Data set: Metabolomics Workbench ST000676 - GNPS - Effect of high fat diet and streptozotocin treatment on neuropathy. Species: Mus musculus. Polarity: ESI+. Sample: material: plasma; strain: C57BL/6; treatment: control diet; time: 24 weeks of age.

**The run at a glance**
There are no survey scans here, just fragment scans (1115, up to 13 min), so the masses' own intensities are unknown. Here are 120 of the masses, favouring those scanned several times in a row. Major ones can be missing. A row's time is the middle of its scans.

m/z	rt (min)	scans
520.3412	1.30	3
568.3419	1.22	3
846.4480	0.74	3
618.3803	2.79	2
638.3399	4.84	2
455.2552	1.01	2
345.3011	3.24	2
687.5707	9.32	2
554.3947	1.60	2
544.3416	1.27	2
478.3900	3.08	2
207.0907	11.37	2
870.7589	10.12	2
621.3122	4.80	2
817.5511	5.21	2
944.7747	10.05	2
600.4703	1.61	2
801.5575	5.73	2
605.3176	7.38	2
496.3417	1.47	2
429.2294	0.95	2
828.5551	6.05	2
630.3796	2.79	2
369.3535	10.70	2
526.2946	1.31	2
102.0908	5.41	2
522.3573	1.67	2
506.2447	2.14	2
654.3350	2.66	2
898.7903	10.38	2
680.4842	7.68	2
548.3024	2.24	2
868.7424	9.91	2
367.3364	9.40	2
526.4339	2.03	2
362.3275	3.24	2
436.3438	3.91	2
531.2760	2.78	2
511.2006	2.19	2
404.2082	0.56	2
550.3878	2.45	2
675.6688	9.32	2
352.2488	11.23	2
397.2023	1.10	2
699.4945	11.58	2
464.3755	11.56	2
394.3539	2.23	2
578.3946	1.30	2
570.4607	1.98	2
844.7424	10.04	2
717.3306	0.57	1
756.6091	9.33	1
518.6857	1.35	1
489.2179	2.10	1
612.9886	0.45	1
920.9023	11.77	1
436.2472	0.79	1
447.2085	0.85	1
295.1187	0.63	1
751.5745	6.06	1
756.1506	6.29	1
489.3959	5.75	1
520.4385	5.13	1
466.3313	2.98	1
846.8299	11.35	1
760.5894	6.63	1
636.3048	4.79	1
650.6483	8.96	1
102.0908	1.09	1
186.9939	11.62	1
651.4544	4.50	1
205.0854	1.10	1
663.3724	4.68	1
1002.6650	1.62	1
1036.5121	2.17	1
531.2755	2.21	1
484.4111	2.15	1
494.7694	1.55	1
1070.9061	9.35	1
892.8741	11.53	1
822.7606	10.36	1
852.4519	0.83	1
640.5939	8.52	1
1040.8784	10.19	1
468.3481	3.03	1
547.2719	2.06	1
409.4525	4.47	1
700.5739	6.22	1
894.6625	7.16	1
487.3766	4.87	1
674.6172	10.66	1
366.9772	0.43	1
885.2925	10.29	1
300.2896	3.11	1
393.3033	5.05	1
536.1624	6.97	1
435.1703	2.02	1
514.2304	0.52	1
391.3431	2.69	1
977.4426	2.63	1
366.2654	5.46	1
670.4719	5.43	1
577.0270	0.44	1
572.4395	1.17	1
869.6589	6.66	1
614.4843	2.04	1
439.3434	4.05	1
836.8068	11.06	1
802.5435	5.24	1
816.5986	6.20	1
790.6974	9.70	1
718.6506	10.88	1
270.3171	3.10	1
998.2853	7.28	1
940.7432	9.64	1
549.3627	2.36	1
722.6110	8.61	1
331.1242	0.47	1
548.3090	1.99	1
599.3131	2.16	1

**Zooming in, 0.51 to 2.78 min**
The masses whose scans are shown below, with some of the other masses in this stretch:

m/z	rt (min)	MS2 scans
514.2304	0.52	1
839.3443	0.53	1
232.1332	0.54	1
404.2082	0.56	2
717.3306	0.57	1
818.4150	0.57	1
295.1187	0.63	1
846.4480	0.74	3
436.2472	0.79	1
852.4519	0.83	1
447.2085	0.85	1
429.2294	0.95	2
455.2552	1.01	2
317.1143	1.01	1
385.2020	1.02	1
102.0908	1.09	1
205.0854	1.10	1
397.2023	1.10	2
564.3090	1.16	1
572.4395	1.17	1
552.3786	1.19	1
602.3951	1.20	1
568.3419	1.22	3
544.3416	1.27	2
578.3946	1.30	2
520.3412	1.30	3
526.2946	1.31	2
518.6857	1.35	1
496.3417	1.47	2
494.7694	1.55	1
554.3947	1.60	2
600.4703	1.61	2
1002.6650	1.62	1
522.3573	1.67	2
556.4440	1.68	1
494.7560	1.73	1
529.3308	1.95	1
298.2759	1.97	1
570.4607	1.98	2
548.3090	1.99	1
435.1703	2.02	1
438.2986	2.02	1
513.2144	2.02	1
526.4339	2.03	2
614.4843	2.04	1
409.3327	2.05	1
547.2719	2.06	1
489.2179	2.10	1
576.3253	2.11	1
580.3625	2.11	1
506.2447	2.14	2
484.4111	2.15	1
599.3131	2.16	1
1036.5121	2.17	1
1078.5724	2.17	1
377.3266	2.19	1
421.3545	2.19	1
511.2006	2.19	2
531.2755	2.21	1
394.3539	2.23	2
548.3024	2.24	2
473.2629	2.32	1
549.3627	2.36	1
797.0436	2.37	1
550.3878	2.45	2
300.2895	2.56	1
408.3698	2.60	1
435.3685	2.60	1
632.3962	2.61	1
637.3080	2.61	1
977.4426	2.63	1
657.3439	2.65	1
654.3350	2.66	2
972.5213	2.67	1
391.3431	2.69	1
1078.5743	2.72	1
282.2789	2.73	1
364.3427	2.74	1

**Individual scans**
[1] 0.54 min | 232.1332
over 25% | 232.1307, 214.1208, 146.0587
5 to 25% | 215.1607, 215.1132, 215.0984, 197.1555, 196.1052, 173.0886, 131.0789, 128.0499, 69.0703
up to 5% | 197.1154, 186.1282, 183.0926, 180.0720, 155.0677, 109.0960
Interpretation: Neutral losses: H2O to 214.1208. By mass alone: 128.0499 C9H6N+, 69.0703 C5H9+. Formula: undetermined. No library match.

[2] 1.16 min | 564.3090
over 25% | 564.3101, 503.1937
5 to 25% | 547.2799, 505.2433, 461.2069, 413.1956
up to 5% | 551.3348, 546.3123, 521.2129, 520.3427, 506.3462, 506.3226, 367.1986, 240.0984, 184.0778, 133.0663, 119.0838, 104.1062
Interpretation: Neutral losses: NH3 to 547.2799. By mass alone: 104.1062 C5H14NO+. Formula: undetermined. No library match.

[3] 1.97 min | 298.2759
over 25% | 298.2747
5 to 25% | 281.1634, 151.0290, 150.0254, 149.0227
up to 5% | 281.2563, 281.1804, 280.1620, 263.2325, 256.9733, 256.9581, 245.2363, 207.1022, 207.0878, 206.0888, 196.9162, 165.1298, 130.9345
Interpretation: The ion is C18H36NO2+. A better scan would help confirm this.

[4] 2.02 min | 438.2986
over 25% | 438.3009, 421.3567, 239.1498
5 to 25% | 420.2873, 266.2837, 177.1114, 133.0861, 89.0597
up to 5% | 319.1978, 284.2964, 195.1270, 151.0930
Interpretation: Ion formula probably C21H45NO6P+.

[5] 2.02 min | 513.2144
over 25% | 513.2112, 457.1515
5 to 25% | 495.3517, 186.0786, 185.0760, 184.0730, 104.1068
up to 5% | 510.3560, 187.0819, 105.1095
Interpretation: Neutral losses: C4H8 to 457.1515. By mass alone: 104.1068 C5H14NO+. Formula: undetermined. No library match.

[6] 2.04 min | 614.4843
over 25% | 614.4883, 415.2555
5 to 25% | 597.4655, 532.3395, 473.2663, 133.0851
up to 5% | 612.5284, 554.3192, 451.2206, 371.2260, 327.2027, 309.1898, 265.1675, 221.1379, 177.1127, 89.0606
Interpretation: Likely formula C31H64O10 ([M+NH4]+, ion C31H68NO10+). (p = 0.85).
Chance of each structure for C31H64O10 [M+NH4]+:
  CCCCCCCCCCCCCOCCOCCOCCOCCOCCOCCOCCOCCOCCO 0.17
  CC(C)CCCCCCCCCCOCCOCCOCCOCCOCCOCCOCCOCCOCCO 0.07
  CCCCCCCCCCCC(C)OCCOCCOCCOCCOCCOCCOCCOCCOCCO (in silico) 0.06
  not listed 0.70
Fragment ions:
  614.4883: C31H68NO10+ precursor
  415.2555: C18H39O10+ loss of C13H29N
  371.2260: C16H35O9+
  221.1379: C10H21O5+
  177.1127: C8H17O4+
  133.0851: C6H13O3+
  89.0606: C4H9O2+

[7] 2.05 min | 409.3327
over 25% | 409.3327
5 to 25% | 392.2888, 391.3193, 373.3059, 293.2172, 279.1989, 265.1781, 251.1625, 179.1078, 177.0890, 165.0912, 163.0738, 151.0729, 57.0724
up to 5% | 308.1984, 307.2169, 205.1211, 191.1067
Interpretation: Neutral losses: H2O to 391.3193. Formula: undetermined. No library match.

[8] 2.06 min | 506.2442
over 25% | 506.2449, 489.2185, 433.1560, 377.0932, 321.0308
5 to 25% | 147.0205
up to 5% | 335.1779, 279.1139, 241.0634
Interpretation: Likely formula C23H38O7P2 ([M+NH4]+, ion C23H42NO7P2+). (p = 0.81).
Chance of each structure for C23H38O7P2 [M+NH4]+:
  CC(C)(C)c1cc(C(C)(C)C)c(OP2OCC3(CO2)COP(=O)(O)OC3)c(C(C)(C)C)c1 (in silico) 0.18
  not listed 0.82
Fragment ions:
  506.2449: C23H42NO7P2+ precursor
  489.2185: C23H39O7P2+ loss of NH3
  433.1560: C19H31O7P2+ loss of C4H11N
  377.0932: C15H23O7P2+ loss of C8H19N
  335.1779: C19H28O3P+
  321.0308: C11H15O7P2+ loss of C12H27N
  147.0205: C5H8O3P+

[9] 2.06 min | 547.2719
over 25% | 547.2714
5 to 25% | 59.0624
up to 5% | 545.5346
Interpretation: Ion formula probably C25H45N2O7P2+. Another ion of the same compound would help confirm this.

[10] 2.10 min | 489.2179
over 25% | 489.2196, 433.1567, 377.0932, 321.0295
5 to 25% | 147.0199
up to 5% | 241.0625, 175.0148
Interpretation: Comes out with scan 8, and together they fit one molecule, C23H38O7P2, as [M+NH4]+ there and [M+H]+ here. That would make the ion C23H39O7P2+.
Fragment ions:
  489.2196: C23H39O7P2+ precursor
  433.1567: C19H31O7P2+ loss of C4H8
  377.0932: C15H23O7P2+ loss of C8H16
  321.0295: C11H15O7P2+ loss of C12H24
  147.0199: C5H8O3P+

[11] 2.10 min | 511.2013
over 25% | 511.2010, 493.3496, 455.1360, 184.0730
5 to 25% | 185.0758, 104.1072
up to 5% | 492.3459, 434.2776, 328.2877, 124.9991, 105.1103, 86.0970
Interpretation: Comes out with scan 8, and the two masses fit one molecule, C23H38O7P2, as [M+NH4]+ there and [M+Na]+ here. Going by this scan only: Neutral losses: C4H8 to 455.1360. By mass alone: 104.1072 C5H14NO+. Formula: undetermined. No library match.

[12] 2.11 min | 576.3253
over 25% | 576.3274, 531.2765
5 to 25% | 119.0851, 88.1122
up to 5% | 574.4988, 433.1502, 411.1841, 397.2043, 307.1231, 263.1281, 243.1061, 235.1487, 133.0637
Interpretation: By mass alone: 119.0851 C9H11+, 88.1122 C5H14N+. Formula: undetermined. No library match.

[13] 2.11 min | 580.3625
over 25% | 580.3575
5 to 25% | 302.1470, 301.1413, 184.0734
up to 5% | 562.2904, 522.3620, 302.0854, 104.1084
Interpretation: Ion formula probably C28H55NO9P+. (p = 0.61).
Fragment ions:
  580.3575: C28H55NO9P+ precursor
  184.0734: C5H15NO4P+

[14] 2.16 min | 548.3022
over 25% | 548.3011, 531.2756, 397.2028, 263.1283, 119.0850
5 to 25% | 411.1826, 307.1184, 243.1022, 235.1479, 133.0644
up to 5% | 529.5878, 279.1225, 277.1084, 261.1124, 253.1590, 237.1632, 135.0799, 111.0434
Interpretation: Likely formula C33H38O6 ([M+NH4]+, ion C33H42NO6+). (p = 0.89).
Fragment ions:
  548.3011: C33H42NO6+ precursor
  531.2756: C33H39O6+ loss of NH3
  411.1826: C24H27O6+ loss of C9H15N
  397.2028: C24H29O5+ loss of C9H13NO
  307.1184: C16H19O6+
  263.1283: C15H19O4+
  243.1022: C15H15O3+
  235.1479: C18H19+
  135.0799: C9H11O+
  133.0644: C9H9O+
  119.0850: C9H11+

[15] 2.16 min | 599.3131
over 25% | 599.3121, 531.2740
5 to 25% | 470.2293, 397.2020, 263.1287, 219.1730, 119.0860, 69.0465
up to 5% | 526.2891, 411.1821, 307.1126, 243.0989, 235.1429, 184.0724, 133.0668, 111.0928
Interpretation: By mass alone: 119.0860 C9H11+, 111.0928 C6H11N2+. Formula: undetermined. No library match.

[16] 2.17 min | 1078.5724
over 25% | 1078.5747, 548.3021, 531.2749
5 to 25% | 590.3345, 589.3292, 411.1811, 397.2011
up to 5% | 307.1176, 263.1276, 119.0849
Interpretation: Appears at about the same time as scan 14, and together they fit one molecule, C33H38O6, as [M+NH4]+ there and [2M+NH4]+ here. So this ion is probably C66H80NO12+.

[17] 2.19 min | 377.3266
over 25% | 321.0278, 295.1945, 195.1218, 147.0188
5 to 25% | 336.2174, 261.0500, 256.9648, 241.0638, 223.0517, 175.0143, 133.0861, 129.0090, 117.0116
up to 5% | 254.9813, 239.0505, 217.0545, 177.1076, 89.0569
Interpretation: Ion formula probably C21H45O5+.

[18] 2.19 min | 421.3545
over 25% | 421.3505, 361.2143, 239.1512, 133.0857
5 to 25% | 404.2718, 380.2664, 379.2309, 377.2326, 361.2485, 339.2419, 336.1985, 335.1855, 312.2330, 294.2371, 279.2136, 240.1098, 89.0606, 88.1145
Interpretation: Likely formula C23H48O6 ([M+H]+, ion C23H49O6+).

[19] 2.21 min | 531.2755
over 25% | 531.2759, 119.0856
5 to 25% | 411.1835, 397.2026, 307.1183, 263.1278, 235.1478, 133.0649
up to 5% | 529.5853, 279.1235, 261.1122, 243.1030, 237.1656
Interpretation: Comes out with scan 14, and together they fit one molecule, C33H38O6, as [M+NH4]+ there and [M+H]+ here. The ion is then C33H39O6+.
Fragment ions:
  531.2759: C33H39O6+ precursor
  397.2026: C24H29O5+ loss of C9H10O
  307.1183: C16H19O6+
  263.1278: C15H19O4+
  243.1030: C15H15O3+
  235.1478: C18H19+
  133.0649: C9H9O+
  119.0856: C9H11+

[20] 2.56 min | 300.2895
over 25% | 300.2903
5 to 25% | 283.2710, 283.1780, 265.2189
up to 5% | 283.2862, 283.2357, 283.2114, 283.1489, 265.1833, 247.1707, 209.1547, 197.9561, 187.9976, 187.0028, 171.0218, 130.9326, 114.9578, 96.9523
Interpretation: Ion formula probably C18H38NO2+. A better scan would help confirm this.

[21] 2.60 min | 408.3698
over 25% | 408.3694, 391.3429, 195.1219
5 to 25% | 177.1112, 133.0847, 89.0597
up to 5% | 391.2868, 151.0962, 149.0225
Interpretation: [M+NH4]+ of C22H46O5; a weak lead is 2-[2-[2-(2-tetradecoxyethoxy)ethoxy]ethoxy]ethanol, CCCCCCCCCCCCCCOCCOCCOCCOCCO or something close to it. (p = 0.51).
Fragment ions:
  408.3694: C22H50NO5+ precursor
  391.3429: C22H47O5+ loss of NH3
  195.1219: C8H19O5+
  151.0962: C6H15O4+

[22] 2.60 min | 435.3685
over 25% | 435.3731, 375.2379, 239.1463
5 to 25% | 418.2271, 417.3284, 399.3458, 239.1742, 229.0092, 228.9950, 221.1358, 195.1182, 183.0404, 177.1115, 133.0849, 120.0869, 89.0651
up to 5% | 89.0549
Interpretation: Likely formula C24H50O6 ([M+H]+, ion C24H51O6+).

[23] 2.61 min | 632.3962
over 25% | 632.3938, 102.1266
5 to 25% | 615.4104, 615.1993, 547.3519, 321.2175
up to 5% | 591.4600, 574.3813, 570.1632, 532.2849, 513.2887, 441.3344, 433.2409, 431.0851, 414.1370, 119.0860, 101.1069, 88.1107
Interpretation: By mass alone: 119.0860 C9H11+, 102.1266 C6H16N+, 101.1069 C5H13N2+. Formula: undetermined. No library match.

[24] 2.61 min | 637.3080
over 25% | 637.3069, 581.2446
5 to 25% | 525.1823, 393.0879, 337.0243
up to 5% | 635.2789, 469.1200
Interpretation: Ion formula probably C33H51O8P2+. Another ion of the same compound would help confirm this. (p = 0.75).
Fragment ions:
  637.3069: C33H51O8P2+ precursor
  581.2446: C29H43O8P2+ loss of C4H8
  525.1823: C25H35O8P2+ loss of C8H16
  469.1200: C21H27O8P2+ loss of C12H24
  393.0879: C15H23O8P2+

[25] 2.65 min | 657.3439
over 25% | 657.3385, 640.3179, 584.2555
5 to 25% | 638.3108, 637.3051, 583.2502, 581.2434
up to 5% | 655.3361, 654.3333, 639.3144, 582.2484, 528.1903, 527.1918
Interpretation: Neutral losses: NH3 to 640.3179. Formula candidates: C41H45N4O4+ 0.21. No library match.

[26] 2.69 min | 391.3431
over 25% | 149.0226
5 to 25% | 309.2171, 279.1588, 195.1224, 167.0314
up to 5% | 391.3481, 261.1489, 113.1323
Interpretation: Ion formula probably C22H47O5+. Another ion of the same compound would help confirm this.

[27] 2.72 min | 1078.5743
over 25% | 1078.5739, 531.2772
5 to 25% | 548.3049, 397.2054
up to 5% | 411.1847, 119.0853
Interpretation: Ion formula probably C66H80NO12+. Another ion of the same compound would help confirm this. Some main peaks are unassigned, so the spectrum may be mixed.

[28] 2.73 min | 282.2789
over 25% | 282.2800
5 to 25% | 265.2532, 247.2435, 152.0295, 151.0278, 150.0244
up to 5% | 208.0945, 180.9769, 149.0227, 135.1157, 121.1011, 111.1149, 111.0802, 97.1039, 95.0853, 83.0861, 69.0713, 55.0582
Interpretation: Ion formula probably C18H36NO+.

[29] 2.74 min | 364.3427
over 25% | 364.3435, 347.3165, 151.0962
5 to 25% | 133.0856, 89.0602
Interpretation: [M+NH4]+ of C20H42O4; probably 2-[2-(2-tetradecoxyethoxy)ethoxy]ethanol, CCCCCCCCCCCCCCOCCOCCOCCO or a near isomer. (p = 0.72). Likely class: Organooxygen compounds.
Fragment ions:
  364.3435: C20H46NO4+ precursor
  347.3165: C20H43O4+ loss of NH3
  151.0962: C6H15O4+

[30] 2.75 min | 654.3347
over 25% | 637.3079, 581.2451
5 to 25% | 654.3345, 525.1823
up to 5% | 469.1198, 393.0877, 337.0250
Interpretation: [M+NH4]+ of C33H50O8P2; best candidate, uncertain: CC(C)(C)c1ccc(OP2(=O)OCC3(CO2)COP(=O)(Oc2ccc(C(C)(C)C)cc2C(C)(C)C)OC3)c(C(C)(C)C)c1. (p = 0.63).
Chance of each structure for C33H50O8P2 [M+NH4]+:
  CC(C)(C)c1ccc(OP2(=O)OCC3(CO2)COP(=O)(Oc2ccc(C(C)(C)C)cc2C(C)(C)C)OC3)c(C(C)(C)C)c1 0.63
  not listed 0.37
Fragment ions:
  654.3345: C33H54NO8P2+ precursor
  637.3079: C33H51O8P2+ loss of NH3
  581.2451: C29H43O8P2+ loss of C4H11N
  525.1823: C25H35O8P2+ loss of C8H19N

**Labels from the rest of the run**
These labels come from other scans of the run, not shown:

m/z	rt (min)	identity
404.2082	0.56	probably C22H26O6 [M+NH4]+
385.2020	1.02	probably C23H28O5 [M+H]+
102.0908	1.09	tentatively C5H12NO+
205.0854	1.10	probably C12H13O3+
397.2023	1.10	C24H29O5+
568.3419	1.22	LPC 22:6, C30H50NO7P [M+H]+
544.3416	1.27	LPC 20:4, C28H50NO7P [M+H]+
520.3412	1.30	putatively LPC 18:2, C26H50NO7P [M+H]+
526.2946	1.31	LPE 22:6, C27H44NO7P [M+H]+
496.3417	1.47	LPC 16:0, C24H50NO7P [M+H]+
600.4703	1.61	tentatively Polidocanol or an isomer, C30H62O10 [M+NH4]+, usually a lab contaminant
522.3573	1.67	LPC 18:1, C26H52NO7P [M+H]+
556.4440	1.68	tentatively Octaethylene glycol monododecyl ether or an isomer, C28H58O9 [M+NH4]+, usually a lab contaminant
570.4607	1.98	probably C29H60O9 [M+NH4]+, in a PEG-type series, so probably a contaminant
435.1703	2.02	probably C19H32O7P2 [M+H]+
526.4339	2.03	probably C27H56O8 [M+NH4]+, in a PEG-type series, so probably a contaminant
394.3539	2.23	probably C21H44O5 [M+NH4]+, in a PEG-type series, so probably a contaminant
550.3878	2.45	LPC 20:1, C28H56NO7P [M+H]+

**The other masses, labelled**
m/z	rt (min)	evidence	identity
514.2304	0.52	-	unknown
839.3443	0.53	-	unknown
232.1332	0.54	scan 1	unknown
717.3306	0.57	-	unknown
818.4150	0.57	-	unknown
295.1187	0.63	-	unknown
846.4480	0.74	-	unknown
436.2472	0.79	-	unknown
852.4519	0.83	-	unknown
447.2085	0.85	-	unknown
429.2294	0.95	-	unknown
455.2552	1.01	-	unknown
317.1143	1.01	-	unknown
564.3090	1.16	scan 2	unknown
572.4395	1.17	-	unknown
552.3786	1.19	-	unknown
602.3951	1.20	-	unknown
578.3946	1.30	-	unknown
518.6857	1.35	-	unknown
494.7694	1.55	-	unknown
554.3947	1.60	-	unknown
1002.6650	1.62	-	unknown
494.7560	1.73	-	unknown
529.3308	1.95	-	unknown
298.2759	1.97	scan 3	probably C18H36NO2+
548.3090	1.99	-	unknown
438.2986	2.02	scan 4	tentatively C21H45NO6P+
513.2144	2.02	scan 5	unknown
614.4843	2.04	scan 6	probably C31H64O10 [M+NH4]+, in a PEG-type series, so probably a contaminant
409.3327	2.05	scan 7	unknown
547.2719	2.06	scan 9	tentatively C25H45N2O7P2+
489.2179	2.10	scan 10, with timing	probably [M+H]+ of the molecule that gives 506.2447 (C23H38O7P2)
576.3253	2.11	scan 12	unknown
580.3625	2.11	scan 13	tentatively C28H55NO9P+
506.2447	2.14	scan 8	probably C23H38O7P2 [M+NH4]+
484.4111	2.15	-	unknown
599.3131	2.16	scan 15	unknown
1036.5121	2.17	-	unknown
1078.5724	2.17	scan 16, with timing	probably [2M+NH4]+ of the molecule that gives 548.3024 (C33H38O6)
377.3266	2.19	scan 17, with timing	probably [M+H]+ of the molecule that gives 394.3539 (C21H44O5), in a PEG-type series, so probably a contaminant
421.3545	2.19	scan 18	probably C23H48O6 [M+H]+
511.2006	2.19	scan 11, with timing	probably [M+Na]+ of the molecule that gives 506.2447 (C23H38O7P2)
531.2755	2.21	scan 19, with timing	probably [M+H]+ of the molecule that gives 548.3024 (C33H38O6)
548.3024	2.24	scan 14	probably C33H38O6 [M+NH4]+
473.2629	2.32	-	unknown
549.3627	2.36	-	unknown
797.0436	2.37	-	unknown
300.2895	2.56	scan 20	tentatively C18H38NO2+
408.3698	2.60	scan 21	tentatively 2-[2-[2-(2-tetradecoxyethoxy)ethoxy]ethoxy]ethanol or an isomer, C22H46O5 [M+NH4]+, usually a lab contaminant
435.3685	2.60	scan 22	probably C24H50O6 [M+H]+
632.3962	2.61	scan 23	unknown
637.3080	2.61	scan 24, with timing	probably [M+H]+ of the molecule that gives 654.3350 (C33H50O8P2), usually a lab contaminant
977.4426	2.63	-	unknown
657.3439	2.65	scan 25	unknown
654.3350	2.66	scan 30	tentatively CC(C)(C)c1ccc(OP2(=O)OCC3(CO2)COP(=O)(Oc2ccc(C(C)(C)C)cc2C(C)(C)C)OC3)c(C(C)(C)C)c1, C33H50O8P2 [M+NH4]+, usually a lab contaminant
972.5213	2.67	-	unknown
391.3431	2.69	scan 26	tentatively C22H47O5+
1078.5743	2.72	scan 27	tentatively C66H80NO12+ (the spectrum may be mixed)
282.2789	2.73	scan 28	tentatively C18H36NO+
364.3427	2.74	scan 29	likely 2-[2-(2-tetradecoxyethoxy)ethoxy]ethanol or an isomer, C20H42O4 [M+NH4]+, usually a lab contaminant

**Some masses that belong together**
- At 2.14 min, 3 masses probably come from one molecule, C23H38O7P2: 506.2447 [M+NH4]+, 489.2179 [M+H]+ and 511.2006 [M+Na]+.
- At 2.23 min, 2 masses probably come from one molecule, C21H44O5, in a PEG-type series, so probably a contaminant: 394.3539 [M+NH4]+ and 377.3266 [M+H]+.
- At 2.24 min, 3 masses probably come from one molecule, C33H38O6: 548.3024 [M+NH4]+, 531.2755 [M+H]+ and 1078.5724 [2M+NH4]+.
- At 2.66 min, 2 masses probably come from one molecule, tentatively CC(C)(C)c1ccc(OP2(=O)OCC3(CO2)COP(=O)(Oc2ccc(C(C)(C)C)cc2C(C)(C)C)OC3)c(C(C)(C)C)c1 (C33H50O8P2), usually a lab contaminant: 654.3350 [M+NH4]+ and 637.3080 [M+H]+.